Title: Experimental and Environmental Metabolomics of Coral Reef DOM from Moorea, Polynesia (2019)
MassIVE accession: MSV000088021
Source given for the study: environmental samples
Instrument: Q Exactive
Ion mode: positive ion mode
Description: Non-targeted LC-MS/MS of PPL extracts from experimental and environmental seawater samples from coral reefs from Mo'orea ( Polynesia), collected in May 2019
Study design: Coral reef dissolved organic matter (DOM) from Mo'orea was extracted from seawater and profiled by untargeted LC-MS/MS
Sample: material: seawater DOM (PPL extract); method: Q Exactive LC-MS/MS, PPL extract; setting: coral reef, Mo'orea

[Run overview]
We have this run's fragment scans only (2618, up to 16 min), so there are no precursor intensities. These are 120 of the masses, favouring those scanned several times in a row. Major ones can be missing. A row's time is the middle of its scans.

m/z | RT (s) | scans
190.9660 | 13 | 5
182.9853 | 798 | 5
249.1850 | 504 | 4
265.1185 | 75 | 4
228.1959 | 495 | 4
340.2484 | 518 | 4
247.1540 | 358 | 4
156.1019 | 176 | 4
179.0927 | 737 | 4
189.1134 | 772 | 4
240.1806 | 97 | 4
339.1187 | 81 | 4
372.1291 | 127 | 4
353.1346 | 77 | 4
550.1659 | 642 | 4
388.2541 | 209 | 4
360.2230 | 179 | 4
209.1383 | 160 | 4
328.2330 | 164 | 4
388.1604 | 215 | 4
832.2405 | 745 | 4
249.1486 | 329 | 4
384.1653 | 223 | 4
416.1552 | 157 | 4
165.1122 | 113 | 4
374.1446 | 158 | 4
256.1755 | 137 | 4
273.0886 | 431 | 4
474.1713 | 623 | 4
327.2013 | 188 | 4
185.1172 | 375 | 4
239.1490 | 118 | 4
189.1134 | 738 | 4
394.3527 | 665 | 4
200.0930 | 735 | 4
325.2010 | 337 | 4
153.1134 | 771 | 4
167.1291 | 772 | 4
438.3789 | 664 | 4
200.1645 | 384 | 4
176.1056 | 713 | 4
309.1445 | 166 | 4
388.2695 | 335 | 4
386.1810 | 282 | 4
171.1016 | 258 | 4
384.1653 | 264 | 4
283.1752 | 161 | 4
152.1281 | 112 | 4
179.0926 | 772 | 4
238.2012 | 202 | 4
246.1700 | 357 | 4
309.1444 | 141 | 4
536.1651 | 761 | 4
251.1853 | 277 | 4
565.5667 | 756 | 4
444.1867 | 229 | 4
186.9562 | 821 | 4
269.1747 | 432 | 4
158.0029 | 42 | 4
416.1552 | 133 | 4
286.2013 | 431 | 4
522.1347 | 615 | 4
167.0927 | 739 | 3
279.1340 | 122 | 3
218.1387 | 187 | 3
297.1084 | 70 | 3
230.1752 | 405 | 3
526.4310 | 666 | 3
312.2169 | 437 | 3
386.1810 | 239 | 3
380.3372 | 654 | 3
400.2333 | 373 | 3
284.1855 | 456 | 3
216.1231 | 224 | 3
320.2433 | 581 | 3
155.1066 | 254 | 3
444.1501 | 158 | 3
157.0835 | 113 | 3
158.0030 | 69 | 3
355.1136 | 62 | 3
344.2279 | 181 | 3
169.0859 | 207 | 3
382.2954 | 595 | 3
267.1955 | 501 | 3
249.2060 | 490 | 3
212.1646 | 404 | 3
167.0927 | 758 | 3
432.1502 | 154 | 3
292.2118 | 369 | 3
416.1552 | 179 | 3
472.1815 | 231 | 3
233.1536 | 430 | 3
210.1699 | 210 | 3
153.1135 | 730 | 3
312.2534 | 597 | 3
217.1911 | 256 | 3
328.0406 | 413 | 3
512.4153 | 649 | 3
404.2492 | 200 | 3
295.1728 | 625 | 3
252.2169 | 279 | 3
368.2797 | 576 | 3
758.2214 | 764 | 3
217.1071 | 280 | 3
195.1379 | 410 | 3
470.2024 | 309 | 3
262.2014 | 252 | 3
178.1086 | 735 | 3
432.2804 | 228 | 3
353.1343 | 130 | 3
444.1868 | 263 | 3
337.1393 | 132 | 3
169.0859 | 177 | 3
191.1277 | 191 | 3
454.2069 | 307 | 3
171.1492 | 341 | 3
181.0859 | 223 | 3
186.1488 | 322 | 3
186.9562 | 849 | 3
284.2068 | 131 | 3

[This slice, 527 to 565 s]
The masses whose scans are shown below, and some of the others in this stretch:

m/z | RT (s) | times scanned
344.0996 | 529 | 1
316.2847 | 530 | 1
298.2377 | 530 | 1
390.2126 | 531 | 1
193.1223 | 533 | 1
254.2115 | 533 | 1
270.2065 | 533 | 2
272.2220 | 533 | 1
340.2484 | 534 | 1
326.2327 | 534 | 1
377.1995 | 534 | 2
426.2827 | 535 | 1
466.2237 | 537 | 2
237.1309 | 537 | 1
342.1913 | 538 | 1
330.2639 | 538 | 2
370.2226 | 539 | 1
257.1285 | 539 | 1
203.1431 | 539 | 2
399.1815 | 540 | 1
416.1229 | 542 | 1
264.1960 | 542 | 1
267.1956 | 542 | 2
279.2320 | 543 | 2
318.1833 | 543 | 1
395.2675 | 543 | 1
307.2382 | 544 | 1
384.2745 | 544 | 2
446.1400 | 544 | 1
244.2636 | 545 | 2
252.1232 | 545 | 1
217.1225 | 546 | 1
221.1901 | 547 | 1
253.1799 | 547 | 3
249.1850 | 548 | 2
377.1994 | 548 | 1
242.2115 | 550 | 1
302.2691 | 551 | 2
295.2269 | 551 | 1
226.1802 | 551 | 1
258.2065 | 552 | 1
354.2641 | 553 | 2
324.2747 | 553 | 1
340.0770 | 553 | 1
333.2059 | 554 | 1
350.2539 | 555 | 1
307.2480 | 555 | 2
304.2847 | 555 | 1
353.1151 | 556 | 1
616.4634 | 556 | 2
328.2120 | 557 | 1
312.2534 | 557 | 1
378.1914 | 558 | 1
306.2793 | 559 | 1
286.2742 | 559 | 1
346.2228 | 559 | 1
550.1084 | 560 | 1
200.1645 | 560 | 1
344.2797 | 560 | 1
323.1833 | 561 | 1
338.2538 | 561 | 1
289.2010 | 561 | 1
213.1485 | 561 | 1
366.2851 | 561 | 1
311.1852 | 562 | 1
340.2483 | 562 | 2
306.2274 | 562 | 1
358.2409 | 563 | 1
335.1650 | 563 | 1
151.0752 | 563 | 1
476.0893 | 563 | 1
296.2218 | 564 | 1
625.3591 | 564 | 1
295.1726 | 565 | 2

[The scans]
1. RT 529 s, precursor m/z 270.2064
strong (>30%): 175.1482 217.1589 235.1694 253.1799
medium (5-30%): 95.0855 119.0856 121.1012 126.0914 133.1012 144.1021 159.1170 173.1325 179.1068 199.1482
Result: Ion formula C15H28NO3+; adduct and structure open. Confidence 1.00.
Peak formulas, by exact mass: m/z 95.0855 C7H11+ | m/z 119.0856 C9H11+ | m/z 133.1012 C10H13+ | m/z 159.1170 C12H15+ | m/z 173.1325 C13H17+ | m/z 175.1482 C13H19+ | m/z 199.1482 C15H19+ | m/z 217.1589 C15H21O+ (2 H2O + NH3 lost) | m/z 235.1694 C15H23O2+ (H2O + NH3 lost) | m/z 253.1799 C15H25O3+ (NH3 lost)

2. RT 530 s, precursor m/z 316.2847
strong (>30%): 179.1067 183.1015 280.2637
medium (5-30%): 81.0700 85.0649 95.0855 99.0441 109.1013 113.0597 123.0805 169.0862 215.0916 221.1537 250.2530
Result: Likely formula C18H37NO3 ([M+H]+, ion C18H38NO3+). Confidence 0.93.
Peak formulas, by exact mass: m/z 81.0700 C6H9+ | m/z 85.0649 C5H9O+ | m/z 95.0855 C7H11+ | m/z 99.0441 C5H7O2+ | m/z 109.1013 C8H13+ | m/z 113.0597 C6H9O2+ | m/z 123.0805 C8H11O+ | m/z 250.2530 C17H32N+ | m/z 280.2637 C18H34NO+ (2 H2O lost)

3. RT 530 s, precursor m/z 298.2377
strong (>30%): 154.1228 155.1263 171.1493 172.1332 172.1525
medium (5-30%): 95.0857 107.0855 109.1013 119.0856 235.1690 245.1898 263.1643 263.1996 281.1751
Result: Ion formula C17H32NO3+; adduct and structure open. Confidence 0.99.
Peak formulas, by exact mass: m/z 95.0857 C7H11+ | m/z 107.0855 C8H11+ | m/z 109.1013 C8H13+ | m/z 119.0856 C9H11+ | m/z 154.1228 C9H16NO+ | m/z 172.1332 C9H18NO2+ | m/z 235.1690 C15H23O2+ | m/z 245.1898 C17H25O+ (2 H2O + NH3 lost)

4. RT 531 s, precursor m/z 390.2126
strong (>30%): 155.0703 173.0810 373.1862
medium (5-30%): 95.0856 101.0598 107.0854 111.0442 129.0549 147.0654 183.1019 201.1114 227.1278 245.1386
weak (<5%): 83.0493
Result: Likely formula C18H28O8 ([M+NH4]+, ion C18H32NO8+). Confidence 0.97. Likely class: Carboxylic acids and derivatives.
Peak formulas, by exact mass: m/z 83.0493 C5H7O+ | m/z 95.0856 C7H11+ | m/z 101.0598 C5H9O2+ | m/z 107.0854 C8H11+ | m/z 111.0442 C6H7O2+ | m/z 129.0549 C6H9O3+ | m/z 147.0654 C6H11O4+ | m/z 155.0703 C8H11O3+ | m/z 173.0810 C8H13O4+ | m/z 183.1019 C10H15O3+ | m/z 201.1114 C10H17O4+ | m/z 227.1278 C12H19O4+ | m/z 245.1386 C12H21O5+ | m/z 373.1862 C18H29O8+ (NH3 lost)
Ranked candidates for C18H28O8 [M+NH4]+: O=C1CCCCC(=O)OCCOC(=O)CCCCC(=O)OCCCCO1 (in silico), p=11% | something else, p=89%

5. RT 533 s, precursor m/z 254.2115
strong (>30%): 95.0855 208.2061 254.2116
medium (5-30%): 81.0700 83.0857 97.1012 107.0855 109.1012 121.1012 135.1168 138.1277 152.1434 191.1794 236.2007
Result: Ion formula C15H28NO2+; adduct and structure open. Confidence 0.99.
Peak formulas, by exact mass: m/z 81.0700 C6H9+ | m/z 83.0857 C6H11+ | m/z 95.0855 C7H11+ | m/z 97.1012 C7H13+ | m/z 107.0855 C8H11+ | m/z 109.1012 C8H13+ | m/z 135.1168 C10H15+ | m/z 138.1277 C9H16N+ | m/z 152.1434 C10H18N+ | m/z 191.1794 C14H23+ (CH5NO2 lost) | m/z 208.2061 C14H26N+ (CH2O2 lost) | m/z 236.2007 C15H26NO+ (H2O lost) | m/z 254.2116 precursor

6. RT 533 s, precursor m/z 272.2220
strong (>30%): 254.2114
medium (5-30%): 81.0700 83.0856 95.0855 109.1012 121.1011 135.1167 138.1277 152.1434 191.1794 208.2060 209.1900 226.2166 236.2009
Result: Likely formula C15H29NO3 ([M+H]+, ion C15H30NO3+). Confidence 0.98.
Peak formulas, by exact mass: m/z 81.0700 C6H9+ | m/z 83.0856 C6H11+ | m/z 95.0855 C7H11+ | m/z 109.1012 C8H13+ | m/z 135.1167 C10H15+ | m/z 138.1277 C9H16N+ | m/z 152.1434 C10H18N+ | m/z 191.1794 C14H23+ | m/z 208.2060 C14H26N+ (CH2O2 + H2O lost) | m/z 209.1900 C14H25O+ (CH5NO2 lost) | m/z 226.2166 C14H28NO+ (CH2O2 lost) | m/z 236.2009 C15H26NO+ (2 H2O lost) | m/z 254.2114 C15H28NO2+ (H2O lost)
Ranked candidates for C15H29NO3 [M+H]+: 15-amino-15-oxopentadecanoic acid, NC(=O)CCCCCCCCCCCCCC(=O)O (in silico), p=16% | something else, p=84%

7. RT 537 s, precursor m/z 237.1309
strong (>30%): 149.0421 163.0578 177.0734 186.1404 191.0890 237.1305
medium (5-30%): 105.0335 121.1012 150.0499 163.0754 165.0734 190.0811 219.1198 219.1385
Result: Ion formula C14H21OS+; adduct and structure open. Confidence 0.90.
Peak formulas, by exact mass: m/z 105.0335 C7H5O+ | m/z 149.0421 C9H9S+ (C5H12O lost) | m/z 150.0499 C9H10S+• | m/z 163.0578 C10H11S+ (C4H10O lost) | m/z 165.0734 C10H13S+ (C4H8O lost) | m/z 177.0734 C11H13S+ (C3H8O lost) | m/z 186.1404 C14H18+• | m/z 190.0811 C12H14S+• | m/z 191.0890 C12H15S+ (C2H6O lost) | m/z 219.1198 C14H19S+ (H2O lost) | m/z 237.1305 precursor

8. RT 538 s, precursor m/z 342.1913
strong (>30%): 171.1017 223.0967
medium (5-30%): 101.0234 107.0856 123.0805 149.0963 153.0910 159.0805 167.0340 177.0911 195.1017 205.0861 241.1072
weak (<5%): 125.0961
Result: Ion formula C17H28NO6+; adduct and structure open. Confidence 0.99.
Peak formulas, by exact mass: m/z 101.0234 C4H5O3+ | m/z 107.0856 C8H11+ | m/z 123.0805 C8H11O+ | m/z 125.0961 C8H13O+ | m/z 149.0963 C10H13O+ | m/z 153.0910 C9H13O2+ | m/z 159.0805 C11H11O+ | m/z 167.0340 C8H7O4+ | m/z 171.1017 C9H15O3+ | m/z 177.0911 C11H13O2+ | m/z 195.1017 C11H15O3+ | m/z 223.0967 C12H15O4+ | m/z 241.1072 C12H17O5+

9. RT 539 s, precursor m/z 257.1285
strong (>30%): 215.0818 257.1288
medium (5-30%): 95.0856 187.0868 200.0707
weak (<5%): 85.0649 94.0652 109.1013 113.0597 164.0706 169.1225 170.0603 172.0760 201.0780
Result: [M+H]+ of C15H16N2O2. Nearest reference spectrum IPPD-Q, CC(C)NC1=CC(=O)C(Nc2ccccc2)=CC1=O; the fit is partial, so an isomer is as likely.
Peak formulas, by exact mass: m/z 94.0652 C6H8N+ | m/z 164.0706 C9H10NO2+ (C6H7N lost) | m/z 170.0603 C11H8NO+ (C4H9NO lost) | m/z 172.0760 C11H10NO+ (C4H7NO lost) | m/z 187.0868 C11H11N2O+ (C4H6O lost) | m/z 200.0707 C12H10NO2+ (C3H7N lost) | m/z 215.0818 C12H11N2O2+ (C3H6 lost) | m/z 257.1288 precursor

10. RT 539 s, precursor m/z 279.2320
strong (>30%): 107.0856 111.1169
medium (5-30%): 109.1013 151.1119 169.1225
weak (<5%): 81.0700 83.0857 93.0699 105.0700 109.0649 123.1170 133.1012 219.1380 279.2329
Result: Ion formula C18H31O2+; adduct and structure open. Confidence 0.99.
Peak formulas, by exact mass: m/z 107.0856 C8H11+ | m/z 109.1013 C8H13+ | m/z 111.1169 C8H15+ | m/z 151.1119 C10H15O+ | m/z 169.1225 C10H17O2+ | m/z 279.2329 precursor

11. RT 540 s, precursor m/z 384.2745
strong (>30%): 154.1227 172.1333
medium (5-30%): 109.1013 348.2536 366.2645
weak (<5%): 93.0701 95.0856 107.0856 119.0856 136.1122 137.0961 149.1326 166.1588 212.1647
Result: Likely formula C21H37NO5 ([M+H]+, ion C21H38NO5+). Confidence 0.98. Likely class: Fatty Acyls.
Peak formulas, by exact mass: m/z 109.1013 C8H13+ | m/z 154.1227 C9H16NO+ | m/z 172.1333 C9H18NO2+ | m/z 348.2536 C21H34NO3+ (2 H2O lost) | m/z 366.2645 C21H36NO4+ (H2O lost)
Ranked candidates for C21H37NO5 [M+H]+: O=C(O)CCCCCCCCCCC(=O)NCC1(CC(=O)O)CCCCC1 (in silico), p=19% | something else, p=81%

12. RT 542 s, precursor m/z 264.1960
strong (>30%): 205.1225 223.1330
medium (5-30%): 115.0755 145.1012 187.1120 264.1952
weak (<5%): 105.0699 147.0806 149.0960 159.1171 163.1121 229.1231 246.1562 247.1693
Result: Ion formula C16H26NO2+; adduct and structure open. Confidence 0.96.
Peak formulas, by exact mass: m/z 105.0699 C8H9+ | m/z 115.0755 C6H11O2+ | m/z 145.1012 C11H13+ | m/z 187.1120 C13H15O+ | m/z 205.1225 C13H17O2+ (C3H9N lost) | m/z 264.1952 precursor

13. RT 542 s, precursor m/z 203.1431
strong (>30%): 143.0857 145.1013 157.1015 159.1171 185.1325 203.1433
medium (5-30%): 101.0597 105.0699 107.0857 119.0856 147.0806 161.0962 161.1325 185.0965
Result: Ion formula C14H19O+; adduct and structure open. Confidence 1.00.
Peak formulas, by exact mass: m/z 105.0699 C8H9+ (C6H10O lost) | m/z 107.0857 C8H11+ (C6H8O lost) | m/z 119.0856 C9H11+ (C5H8O lost) | m/z 143.0857 C11H11+ (C3H8O lost) | m/z 145.1013 C11H13+ (C3H6O lost) | m/z 147.0806 C10H11O+ (C4H8 lost) | m/z 157.1015 C12H13+ (C2H6O lost) | m/z 159.1171 C12H15+ (C2H4O lost) | m/z 161.0962 C11H13O+ (C3H6 lost) | m/z 161.1325 C12H17+ (C2H2O lost) | m/z 185.1325 C14H17+ (H2O lost) | m/z 203.1433 precursor

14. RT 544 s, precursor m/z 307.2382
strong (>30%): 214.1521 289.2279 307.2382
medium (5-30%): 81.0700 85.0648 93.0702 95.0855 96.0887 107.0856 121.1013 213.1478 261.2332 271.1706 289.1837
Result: Ion formula C18H31N2O2+; adduct and structure open. Confidence 0.99.
Peak formulas, by exact mass: m/z 81.0700 C6H9+ | m/z 85.0648 C5H9O+ | m/z 93.0702 C7H9+ | m/z 95.0855 C7H11+ | m/z 107.0856 C8H11+ | m/z 261.2332 C17H29N2+ (CH2O2 lost) | m/z 289.2279 C18H29N2O+ (H2O lost) | m/z 307.2382 precursor

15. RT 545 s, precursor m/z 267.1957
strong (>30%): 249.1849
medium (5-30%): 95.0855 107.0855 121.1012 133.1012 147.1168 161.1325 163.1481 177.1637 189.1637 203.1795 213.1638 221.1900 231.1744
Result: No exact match. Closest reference: 12,15-dihydroxy-7-methyl-8-oxabicyclo[11.3.0]hexadeca-2,10-dien-9-one, CC1CCCC=CC2CC(O)CC2C(O)C=CC(=O)O1 ([M+H-H2O]+ 263.1642), shifted by +4.0313 (+H4). Ion formula C16H27O3+. Reads as four more hydrogens. The formula is firmer than the structure.
Peak formulas, by exact mass: m/z 95.0855 C7H11+ | m/z 107.0855 C8H11+ | m/z 133.1012 C10H13+ | m/z 147.1168 C11H15+ | m/z 161.1325 C12H17+ | m/z 163.1481 C12H19+ | m/z 177.1637 C13H21+ (C3H6O3 lost) | m/z 189.1637 C14H21+ (C2H6O3 lost) | m/z 203.1795 C15H23+ (CH2O2 + H2O lost) | m/z 213.1638 C16H21+ (3 H2O lost) | m/z 221.1900 C15H25O+ (CH2O2 lost) | m/z 231.1744 C16H23O+ (2 H2O lost) | m/z 249.1849 C16H25O2+ (H2O lost)

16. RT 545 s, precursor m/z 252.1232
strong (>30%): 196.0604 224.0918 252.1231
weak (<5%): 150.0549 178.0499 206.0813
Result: Ion formula C13H18NO4+; adduct and structure open. Confidence 1.00. Likely class: Pyridines and derivatives.
Peak formulas, by exact mass: m/z 196.0604 C9H10NO4+ (C4H8 lost) | m/z 224.0918 C11H14NO4+ (C2H4 lost) | m/z 252.1231 precursor

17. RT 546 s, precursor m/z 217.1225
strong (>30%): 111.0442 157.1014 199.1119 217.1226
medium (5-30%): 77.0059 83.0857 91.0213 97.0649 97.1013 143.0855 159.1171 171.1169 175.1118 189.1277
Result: Ion formula C14H17O2+; adduct and structure open. Confidence 0.99.
Peak formulas, by exact mass: m/z 83.0857 C6H11+ | m/z 97.0649 C6H9O+ | m/z 97.1013 C7H13+ | m/z 111.0442 C6H7O2+ | m/z 143.0855 C11H11+ (C3H6O2 lost) | m/z 157.1014 C12H13+ (C2H4O2 lost) | m/z 159.1171 C12H15+ (C2H2O2 lost) | m/z 171.1169 C13H15+ (CH2O2 lost) | m/z 175.1118 C12H15O+ (C2H2O lost) | m/z 189.1277 C13H17O+ (CO lost) | m/z 199.1119 C14H15O+ (H2O lost) | m/z 217.1226 precursor

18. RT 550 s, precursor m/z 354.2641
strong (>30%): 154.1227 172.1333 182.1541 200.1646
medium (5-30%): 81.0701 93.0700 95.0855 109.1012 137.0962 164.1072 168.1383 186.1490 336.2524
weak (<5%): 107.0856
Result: Ion formula C20H36NO4+; adduct and structure open. Confidence 1.00.
Peak formulas, by exact mass: m/z 81.0701 C6H9+ | m/z 93.0700 C7H9+ | m/z 95.0855 C7H11+ | m/z 107.0856 C8H11+ | m/z 109.1012 C8H13+ | m/z 137.0962 C9H13O+ | m/z 154.1227 C9H16NO+ | m/z 164.1072 C10H14NO+ | m/z 168.1383 C10H18NO+ | m/z 172.1333 C9H18NO2+ | m/z 182.1541 C11H20NO+ | m/z 186.1490 C10H20NO2+ | m/z 200.1646 C11H22NO2+

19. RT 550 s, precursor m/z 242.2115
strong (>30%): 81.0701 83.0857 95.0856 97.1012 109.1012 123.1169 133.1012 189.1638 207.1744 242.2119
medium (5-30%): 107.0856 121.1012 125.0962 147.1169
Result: Ion formula C14H28NO2+; adduct and structure open. Confidence 1.00.
Peak formulas, by exact mass: m/z 81.0701 C6H9+ | m/z 83.0857 C6H11+ | m/z 95.0856 C7H11+ | m/z 97.1012 C7H13+ | m/z 107.0856 C8H11+ | m/z 109.1012 C8H13+ | m/z 123.1169 C9H15+ | m/z 125.0962 C8H13O+ | m/z 133.1012 C10H13+ | m/z 147.1169 C11H15+ | m/z 189.1638 C14H21+ (2 H2O + NH3 lost) | m/z 207.1744 C14H23O+ (H2O + NH3 lost) | m/z 242.2119 precursor

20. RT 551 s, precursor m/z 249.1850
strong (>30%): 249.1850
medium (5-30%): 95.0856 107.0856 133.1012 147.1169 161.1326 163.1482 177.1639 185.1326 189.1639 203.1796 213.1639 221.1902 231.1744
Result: Ion formula C16H25O2+; adduct and structure open. Confidence 1.00.
Peak formulas, by exact mass: m/z 95.0856 C7H11+ | m/z 107.0856 C8H11+ | m/z 133.1012 C10H13+ | m/z 147.1169 C11H15+ | m/z 161.1326 C12H17+ (C4H8O2 lost) | m/z 163.1482 C12H19+ (C4H6O2 lost) | m/z 177.1639 C13H21+ (C3H4O2 lost) | m/z 185.1326 C14H17+ | m/z 189.1639 C14H21+ (C2H4O2 lost) | m/z 203.1796 C15H23+ (CH2O2 lost) | m/z 213.1639 C16H21+ (2 H2O lost) | m/z 221.1902 C15H25O+ (CO lost) | m/z 231.1744 C16H23O+ (H2O lost) | m/z 249.1850 precursor

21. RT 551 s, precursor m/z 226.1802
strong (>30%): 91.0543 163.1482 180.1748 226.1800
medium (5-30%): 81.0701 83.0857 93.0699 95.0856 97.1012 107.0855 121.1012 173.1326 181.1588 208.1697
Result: Level 3: related to the [M+H-H2O]+ ion of Brassylic acid, O=C(O)CCCCCCCCCCCC(=O)O, with +HN -O (-0.9840 Da). Ion formula C13H24NO2+. Most simply O replaced by NH (such as acid to amide), position undetermined. The link is tentative.
Peak formulas, by exact mass: m/z 81.0701 C6H9+ | m/z 83.0857 C6H11+ | m/z 91.0543 C7H7+ | m/z 93.0699 C7H9+ | m/z 95.0856 C7H11+ | m/z 97.1012 C7H13+ | m/z 107.0855 C8H11+ | m/z 163.1482 C12H19+ (CH5NO2 lost) | m/z 173.1326 C13H17+ (2 H2O + NH3 lost) | m/z 180.1748 C12H22N+ (CH2O2 lost) | m/z 181.1588 C12H21O+ (CH3NO lost) | m/z 208.1697 C13H22NO+ (H2O lost) | m/z 226.1800 precursor

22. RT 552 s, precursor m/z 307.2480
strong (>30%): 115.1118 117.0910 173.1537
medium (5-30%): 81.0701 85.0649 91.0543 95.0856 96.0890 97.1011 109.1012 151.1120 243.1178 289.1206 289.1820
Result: Likely formula C16H34O5 ([M+H]+, ion C16H35O5+). Confidence 0.97. Likely class: Organooxygen compounds.
Peak formulas, by exact mass: m/z 81.0701 C6H9+ | m/z 85.0649 C5H9O+ | m/z 91.0543 C7H7+ | m/z 95.0856 C7H11+ | m/z 97.1011 C7H13+ | m/z 109.1012 C8H13+ | m/z 115.1118 C7H15O+ | m/z 117.0910 C6H13O2+ | m/z 151.1120 C10H15O+ | m/z 173.1537 C10H21O2+

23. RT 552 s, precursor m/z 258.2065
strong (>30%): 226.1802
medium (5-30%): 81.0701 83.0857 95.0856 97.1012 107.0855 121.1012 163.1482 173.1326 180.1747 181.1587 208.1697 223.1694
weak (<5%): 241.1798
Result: Ion formula C14H28NO3+; adduct and structure open. Confidence 1.00. Likely class: Fatty Acyls.
Peak formulas, by exact mass: m/z 81.0701 C6H9+ | m/z 83.0857 C6H11+ | m/z 95.0856 C7H11+ | m/z 97.1012 C7H13+ | m/z 107.0855 C8H11+ | m/z 163.1482 C12H19+ | m/z 173.1326 C13H17+ | m/z 180.1747 C12H22N+ (C2H6O3 lost) | m/z 181.1587 C12H21O+ (C2H7NO2 lost) | m/z 208.1697 C13H22NO+ | m/z 223.1694 C14H23O2+ (H2O + NH3 lost) | m/z 226.1802 C13H24NO2+ (CH4O lost) | m/z 241.1798 C14H25O3+ (NH3 lost)

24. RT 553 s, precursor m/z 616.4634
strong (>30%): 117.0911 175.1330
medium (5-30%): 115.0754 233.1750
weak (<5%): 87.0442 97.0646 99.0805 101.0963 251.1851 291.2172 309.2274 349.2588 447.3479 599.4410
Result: [M+NH4]+ of C30H62O11: PPG (10), CC(O)COC(C)COC(C)COC(C)COC(C)COC(C)COC(C)COC(C)COC(C)COC(C)CO, or an isomer much like it. Confidence 0.95. Likely class: Organooxygen compounds.
Peak formulas, by exact mass: m/z 99.0805 C6H11O+ | m/z 101.0963 C6H13O+ | m/z 115.0754 C6H11O2+ | m/z 117.0911 C6H13O2+ | m/z 175.1330 C9H19O3+ | m/z 233.1750 C12H25O4+
Ranked candidates for C30H62O11 [M+NH4]+: PPG (10), CC(O)COC(C)COC(C)COC(C)COC(C)COC(C)COC(C)COC(C)COC(C)COC(C)CO, p=48% | CC(O)COC(C)COC(C)COC(C)COC(C)COCC(C)OCC(C)OCC(C)OCC(C)OCC(C)O, p=10% | something else, p=42%

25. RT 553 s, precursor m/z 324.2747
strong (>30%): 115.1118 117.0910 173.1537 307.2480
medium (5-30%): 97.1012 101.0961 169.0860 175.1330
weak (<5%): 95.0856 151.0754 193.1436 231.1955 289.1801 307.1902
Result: Elutes with scan 22, and together they fit one molecule, C16H34O5, as [M+H]+ there and [M+NH4]+ here. The ion is then C16H38NO5+.
Peak formulas, by exact mass: m/z 97.1012 C7H13+ | m/z 101.0961 C6H13O+ | m/z 115.1118 C7H15O+ | m/z 117.0910 C6H13O2+ | m/z 173.1537 C10H21O2+ | m/z 175.1330 C9H19O3+ | m/z 231.1955 C13H27O3+ | m/z 307.2480 C16H35O5+ (NH3 lost)
Ranked candidates for C16H34O5 [M+NH4]+: CCCCOCC(C)OCC(C)OCC(C)OCC(C)O, p=45% | 3-[3-[3-(3-butoxypropoxy)propoxy]propoxy]propan-1-ol, CCCCOCCCOCCCOCCCOCCCO, p=16% | 2-[2-[2-(2-butoxypropoxy)propoxy]propoxy]propan-1-ol, CCCCOC(C)COC(C)COC(C)COC(C)CO, p=4% | something else, p=35%

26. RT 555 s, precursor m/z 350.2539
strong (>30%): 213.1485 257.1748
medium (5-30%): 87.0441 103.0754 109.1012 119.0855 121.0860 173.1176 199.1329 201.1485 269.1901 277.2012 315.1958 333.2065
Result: Likely formula C17H32O6 ([M+NH4]+, ion C17H36NO6+). Confidence 0.90.
Peak formulas, by exact mass: m/z 87.0441 C4H7O2+ | m/z 103.0754 C5H11O2+ | m/z 109.1012 C8H13+ | m/z 119.0855 C9H11+ | m/z 173.1176 C9H17O3+ | m/z 201.1485 C11H21O3+ | m/z 257.1748 C14H25O4+ | m/z 277.2012 C14H29O5+ (C3H7NO lost)

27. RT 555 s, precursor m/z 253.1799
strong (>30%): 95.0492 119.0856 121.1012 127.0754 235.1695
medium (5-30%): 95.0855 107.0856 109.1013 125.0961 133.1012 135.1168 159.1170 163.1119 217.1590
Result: Likely formula C15H24O3 ([M+H]+, ion C15H25O3+). Confidence 0.86.
Peak formulas, by exact mass: m/z 95.0492 C6H7O+ | m/z 95.0855 C7H11+ | m/z 107.0856 C8H11+ | m/z 109.1013 C8H13+ | m/z 119.0856 C9H11+ | m/z 125.0961 C8H13O+ | m/z 127.0754 C7H11O2+ | m/z 133.1012 C10H13+ | m/z 135.1168 C10H15+ | m/z 159.1170 C12H15+ | m/z 163.1119 C11H15O+ (C4H10O2 lost) | m/z 217.1590 C15H21O+ (2 H2O lost) | m/z 235.1695 C15H23O2+ (H2O lost)

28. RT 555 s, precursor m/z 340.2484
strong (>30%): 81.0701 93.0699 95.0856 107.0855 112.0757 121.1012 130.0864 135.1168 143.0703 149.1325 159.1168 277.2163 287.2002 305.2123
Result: Ion formula C19H34NO4+; adduct and structure open. Confidence 0.99.
Peak formulas, by exact mass: m/z 81.0701 C6H9+ | m/z 93.0699 C7H9+ | m/z 95.0856 C7H11+ | m/z 107.0855 C8H11+ | m/z 135.1168 C10H15+ | m/z 143.0703 C7H11O3+ | m/z 149.1325 C11H17+ | m/z 159.1168 C12H15+ | m/z 277.2163 C18H29O2+ (CH5NO2 lost) | m/z 287.2002 C19H27O2+ (2 H2O + NH3 lost)

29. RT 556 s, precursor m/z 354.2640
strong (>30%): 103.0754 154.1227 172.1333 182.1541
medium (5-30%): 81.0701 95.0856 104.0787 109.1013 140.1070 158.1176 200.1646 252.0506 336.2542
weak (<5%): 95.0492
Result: Ion formula C20H36NO4+; adduct and structure open. Confidence 1.00.
Peak formulas, by exact mass: m/z 81.0701 C6H9+ | m/z 95.0492 C6H7O+ | m/z 95.0856 C7H11+ | m/z 103.0754 C5H11O2+ | m/z 109.1013 C8H13+ | m/z 140.1070 C8H14NO+ | m/z 154.1227 C9H16NO+ | m/z 158.1176 C8H16NO2+ | m/z 172.1333 C9H18NO2+ | m/z 182.1541 C11H20NO+ | m/z 200.1646 C11H22NO2+ | m/z 336.2542 C20H34NO3+ (H2O lost)

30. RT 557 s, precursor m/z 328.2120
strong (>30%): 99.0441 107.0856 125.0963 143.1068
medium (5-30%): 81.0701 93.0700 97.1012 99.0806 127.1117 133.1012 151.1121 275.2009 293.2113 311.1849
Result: Likely formula C17H26O5 ([M+NH4]+, ion C17H30NO5+). Confidence 0.95.
Peak formulas, by exact mass: m/z 81.0701 C6H9+ | m/z 93.0700 C7H9+ | m/z 97.1012 C7H13+ | m/z 99.0441 C5H7O2+ | m/z 99.0806 C6H11O+ | m/z 107.0856 C8H11+ | m/z 125.0963 C8H13O+ | m/z 127.1117 C8H15O+ | m/z 133.1012 C10H13+ | m/z 143.1068 C8H15O2+ | m/z 151.1121 C10H15O+ | m/z 311.1849 C17H27O5+ (NH3 lost)

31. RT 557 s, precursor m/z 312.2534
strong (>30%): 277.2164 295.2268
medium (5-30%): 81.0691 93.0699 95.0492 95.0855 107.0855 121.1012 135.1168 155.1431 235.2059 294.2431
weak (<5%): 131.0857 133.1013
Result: Ion formula C18H34NO3+; adduct and structure open. Confidence 1.00.
Peak formulas, by exact mass: m/z 81.0691 C6H9+ | m/z 93.0699 C7H9+ | m/z 95.0492 C6H7O+ | m/z 95.0855 C7H11+ | m/z 107.0855 C8H11+ | m/z 131.0857 C10H11+ | m/z 133.1013 C10H13+ | m/z 135.1168 C10H15+ | m/z 155.1431 C10H19O+ | m/z 235.2059 C16H27O+ (C2H7NO2 lost) | m/z 277.2164 C18H29O2+ (H2O + NH3 lost) | m/z 294.2431 C18H32NO2+ (H2O lost) | m/z 295.2268 C18H31O3+ (NH3 lost)

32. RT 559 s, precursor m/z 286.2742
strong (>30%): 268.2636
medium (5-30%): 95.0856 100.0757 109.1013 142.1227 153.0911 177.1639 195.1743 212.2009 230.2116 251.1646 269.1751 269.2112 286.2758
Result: Likely formula C17H35NO2 ([M+H]+, ion C17H36NO2+). Confidence 0.87.
Peak formulas, by exact mass: m/z 95.0856 C7H11+ | m/z 100.0757 C5H10NO+ | m/z 109.1013 C8H13+ | m/z 142.1227 C8H16NO+ | m/z 212.2009 C13H26NO+ (C4H10O lost) | m/z 230.2116 C13H28NO2+ (C4H8 lost) | m/z 268.2636 C17H34NO+ (H2O lost) | m/z 286.2758 precursor

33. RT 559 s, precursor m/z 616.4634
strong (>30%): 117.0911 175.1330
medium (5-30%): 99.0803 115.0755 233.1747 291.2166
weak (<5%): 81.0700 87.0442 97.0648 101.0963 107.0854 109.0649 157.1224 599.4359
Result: [M+NH4]+ of C30H62O11: PPG (10), CC(O)COC(C)COC(C)COC(C)COC(C)COC(C)COC(C)COC(C)COC(C)COC(C)CO, or an isomer much like it. Confidence 0.94. Likely class: Organooxygen compounds.
Peak formulas, by exact mass: m/z 97.0648 C6H9O+ | m/z 99.0803 C6H11O+ | m/z 101.0963 C6H13O+ | m/z 115.0755 C6H11O2+ | m/z 117.0911 C6H13O2+ | m/z 175.1330 C9H19O3+ | m/z 233.1747 C12H25O4+ | m/z 291.2166 C15H31O5+
Ranked candidates for C30H62O11 [M+NH4]+: PPG (10), CC(O)COC(C)COC(C)COC(C)COC(C)COC(C)COC(C)COC(C)COC(C)COC(C)CO, p=47% | CC(O)COC(C)COC(C)COC(C)COC(C)COCC(C)OCC(C)OCC(C)OCC(C)OCC(C)O, p=10% | something else, p=43%

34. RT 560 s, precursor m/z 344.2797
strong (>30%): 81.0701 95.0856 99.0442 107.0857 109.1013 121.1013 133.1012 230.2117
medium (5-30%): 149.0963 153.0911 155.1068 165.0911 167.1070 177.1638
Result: Tentative composition C19H38NO4+. Confidence 0.51.
Peak formulas, by exact mass: m/z 81.0701 C6H9+ | m/z 95.0856 C7H11+ | m/z 99.0442 C5H7O2+ | m/z 107.0857 C8H11+ | m/z 109.1013 C8H13+ | m/z 133.1012 C10H13+ | m/z 149.0963 C10H13O+ | m/z 153.0911 C9H13O2+ | m/z 155.1068 C9H15O2+ | m/z 165.0911 C10H13O2+ | m/z 167.1070 C10H15O2+ | m/z 177.1638 C13H21+ | m/z 230.2117 C13H28NO2+

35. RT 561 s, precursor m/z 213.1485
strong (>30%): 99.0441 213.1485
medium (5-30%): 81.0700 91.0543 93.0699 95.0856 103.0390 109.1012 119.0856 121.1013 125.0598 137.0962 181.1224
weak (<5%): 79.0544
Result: Ion formula C12H21O3+; adduct and structure open. Confidence 1.00.
Peak formulas, by exact mass: m/z 79.0544 C6H7+ | m/z 81.0700 C6H9+ | m/z 91.0543 C7H7+ | m/z 93.0699 C7H9+ | m/z 95.0856 C7H11+ | m/z 99.0441 C5H7O2+ | m/z 103.0390 C4H7O3+ | m/z 109.1012 C8H13+ | m/z 119.0856 C9H11+ | m/z 125.0598 C7H9O2+ (C5H12O lost) | m/z 137.0962 C9H13O+ (C3H8O2 lost) | m/z 181.1224 C11H17O2+ (CH4O lost) | m/z 213.1485 precursor

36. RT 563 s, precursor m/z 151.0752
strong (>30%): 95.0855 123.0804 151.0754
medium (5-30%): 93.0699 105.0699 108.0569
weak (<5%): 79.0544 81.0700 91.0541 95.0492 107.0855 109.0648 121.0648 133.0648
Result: Ion formula C9H11O2+; adduct and structure open. Confidence 1.00.
Peak formulas, by exact mass: m/z 79.0544 C6H7+ (C3H4O2 lost) | m/z 93.0699 C7H9+ (C2H2O2 lost) | m/z 95.0492 C6H7O+ (C3H4O lost) | m/z 95.0855 C7H11+ (C2O2 lost) | m/z 105.0699 C8H9+ (CH2O2 lost) | m/z 121.0648 C8H9O+ (CH2O lost) | m/z 123.0804 C8H11O+ (CO lost) | m/z 151.0754 precursor

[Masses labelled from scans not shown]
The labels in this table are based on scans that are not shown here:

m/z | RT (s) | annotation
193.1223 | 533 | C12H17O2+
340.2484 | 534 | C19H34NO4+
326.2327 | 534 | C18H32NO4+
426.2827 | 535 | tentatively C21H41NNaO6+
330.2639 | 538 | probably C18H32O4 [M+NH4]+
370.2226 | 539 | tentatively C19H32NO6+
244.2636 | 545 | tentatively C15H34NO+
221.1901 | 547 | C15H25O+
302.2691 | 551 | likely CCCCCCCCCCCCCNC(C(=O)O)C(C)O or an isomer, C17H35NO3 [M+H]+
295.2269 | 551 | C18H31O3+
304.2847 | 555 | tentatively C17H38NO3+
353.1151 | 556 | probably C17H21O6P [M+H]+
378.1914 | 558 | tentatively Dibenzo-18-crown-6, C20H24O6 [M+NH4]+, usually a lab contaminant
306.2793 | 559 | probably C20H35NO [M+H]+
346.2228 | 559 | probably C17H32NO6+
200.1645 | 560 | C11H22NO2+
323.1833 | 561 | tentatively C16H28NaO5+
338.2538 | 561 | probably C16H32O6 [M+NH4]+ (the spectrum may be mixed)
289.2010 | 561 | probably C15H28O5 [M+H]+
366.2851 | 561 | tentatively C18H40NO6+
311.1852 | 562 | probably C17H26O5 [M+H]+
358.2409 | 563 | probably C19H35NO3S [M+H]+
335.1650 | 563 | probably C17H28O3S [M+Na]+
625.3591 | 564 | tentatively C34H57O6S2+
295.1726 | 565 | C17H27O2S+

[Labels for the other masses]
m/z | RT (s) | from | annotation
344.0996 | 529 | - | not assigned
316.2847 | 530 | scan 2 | probably C18H37NO3 [M+H]+
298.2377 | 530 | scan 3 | C17H32NO3+
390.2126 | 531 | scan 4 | probably C18H28O8 [M+NH4]+
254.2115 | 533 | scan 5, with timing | probably [M+H-H2O]+ of the molecule that gives 272.2220 (C15H29NO3)
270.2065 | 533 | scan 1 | C15H28NO3+
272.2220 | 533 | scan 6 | probably C15H29NO3 [M+H]+
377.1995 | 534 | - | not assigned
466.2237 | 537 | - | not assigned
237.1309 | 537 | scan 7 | C14H21OS+
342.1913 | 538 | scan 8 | C17H28NO6+
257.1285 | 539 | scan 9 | tentatively IPPD-Q or an isomer, C15H16N2O2 [M+H]+, usually a lab contaminant
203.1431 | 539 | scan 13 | C14H19O+
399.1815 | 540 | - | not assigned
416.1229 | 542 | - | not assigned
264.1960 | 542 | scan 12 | C16H26NO2+
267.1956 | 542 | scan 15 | C16H27O3+
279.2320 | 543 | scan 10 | C18H31O2+
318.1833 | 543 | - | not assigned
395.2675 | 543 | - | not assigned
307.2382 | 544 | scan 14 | C18H31N2O2+
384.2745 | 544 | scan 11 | probably C21H37NO5 [M+H]+
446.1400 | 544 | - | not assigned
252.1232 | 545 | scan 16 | C13H18NO4+
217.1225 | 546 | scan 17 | C14H17O2+
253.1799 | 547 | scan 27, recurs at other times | probably C15H24O3 [M+H]+ (perhaps background, or a peak's tail)
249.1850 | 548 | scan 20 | C16H25O2+
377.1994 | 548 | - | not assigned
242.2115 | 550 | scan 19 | C14H28NO2+
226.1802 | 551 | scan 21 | C13H24NO2+
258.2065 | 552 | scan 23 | C14H28NO3+
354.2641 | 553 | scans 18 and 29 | C20H36NO4+
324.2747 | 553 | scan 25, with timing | probably [M+NH4]+ of the molecule that gives 307.2480 (C16H34O5)
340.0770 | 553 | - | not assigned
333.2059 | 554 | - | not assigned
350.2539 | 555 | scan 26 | probably C17H32O6 [M+NH4]+
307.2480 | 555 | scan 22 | probably C16H34O5 [M+H]+
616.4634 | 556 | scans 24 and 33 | PPG (10) or an isomer, C30H62O11 [M+NH4]+, usually a lab contaminant
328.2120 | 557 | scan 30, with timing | probably [M+NH4]+ of the molecule that gives 311.1852 (C17H26O5)
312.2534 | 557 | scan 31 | C18H34NO3+
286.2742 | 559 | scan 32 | probably C17H35NO2 [M+H]+
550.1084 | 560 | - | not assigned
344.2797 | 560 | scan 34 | tentatively C19H38NO4+
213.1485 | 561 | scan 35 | C12H21O3+
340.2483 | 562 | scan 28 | C19H34NO4+
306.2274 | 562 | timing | probably [M+NH4]+ of the molecule that gives 289.2010 (C15H28O5)
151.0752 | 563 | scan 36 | C9H11O2+
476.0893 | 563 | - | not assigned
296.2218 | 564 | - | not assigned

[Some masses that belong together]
- At 533 s, 2 masses probably come from one molecule, C15H29NO3: 272.2220 [M+H]+ and 254.2115 [M+H-H2O]+.
- At 555 s, 2 masses probably come from one molecule, C16H34O5: 307.2480 [M+H]+ and 324.2747 [M+NH4]+.
- At 561 s, 2 masses probably come from one molecule, C15H28O5: 289.2010 [M+H]+ and 306.2274 [M+NH4]+.
- At 562 s, 2 masses probably come from one molecule, C17H26O5: 311.1852 [M+H]+ and 328.2120 [M+NH4]+.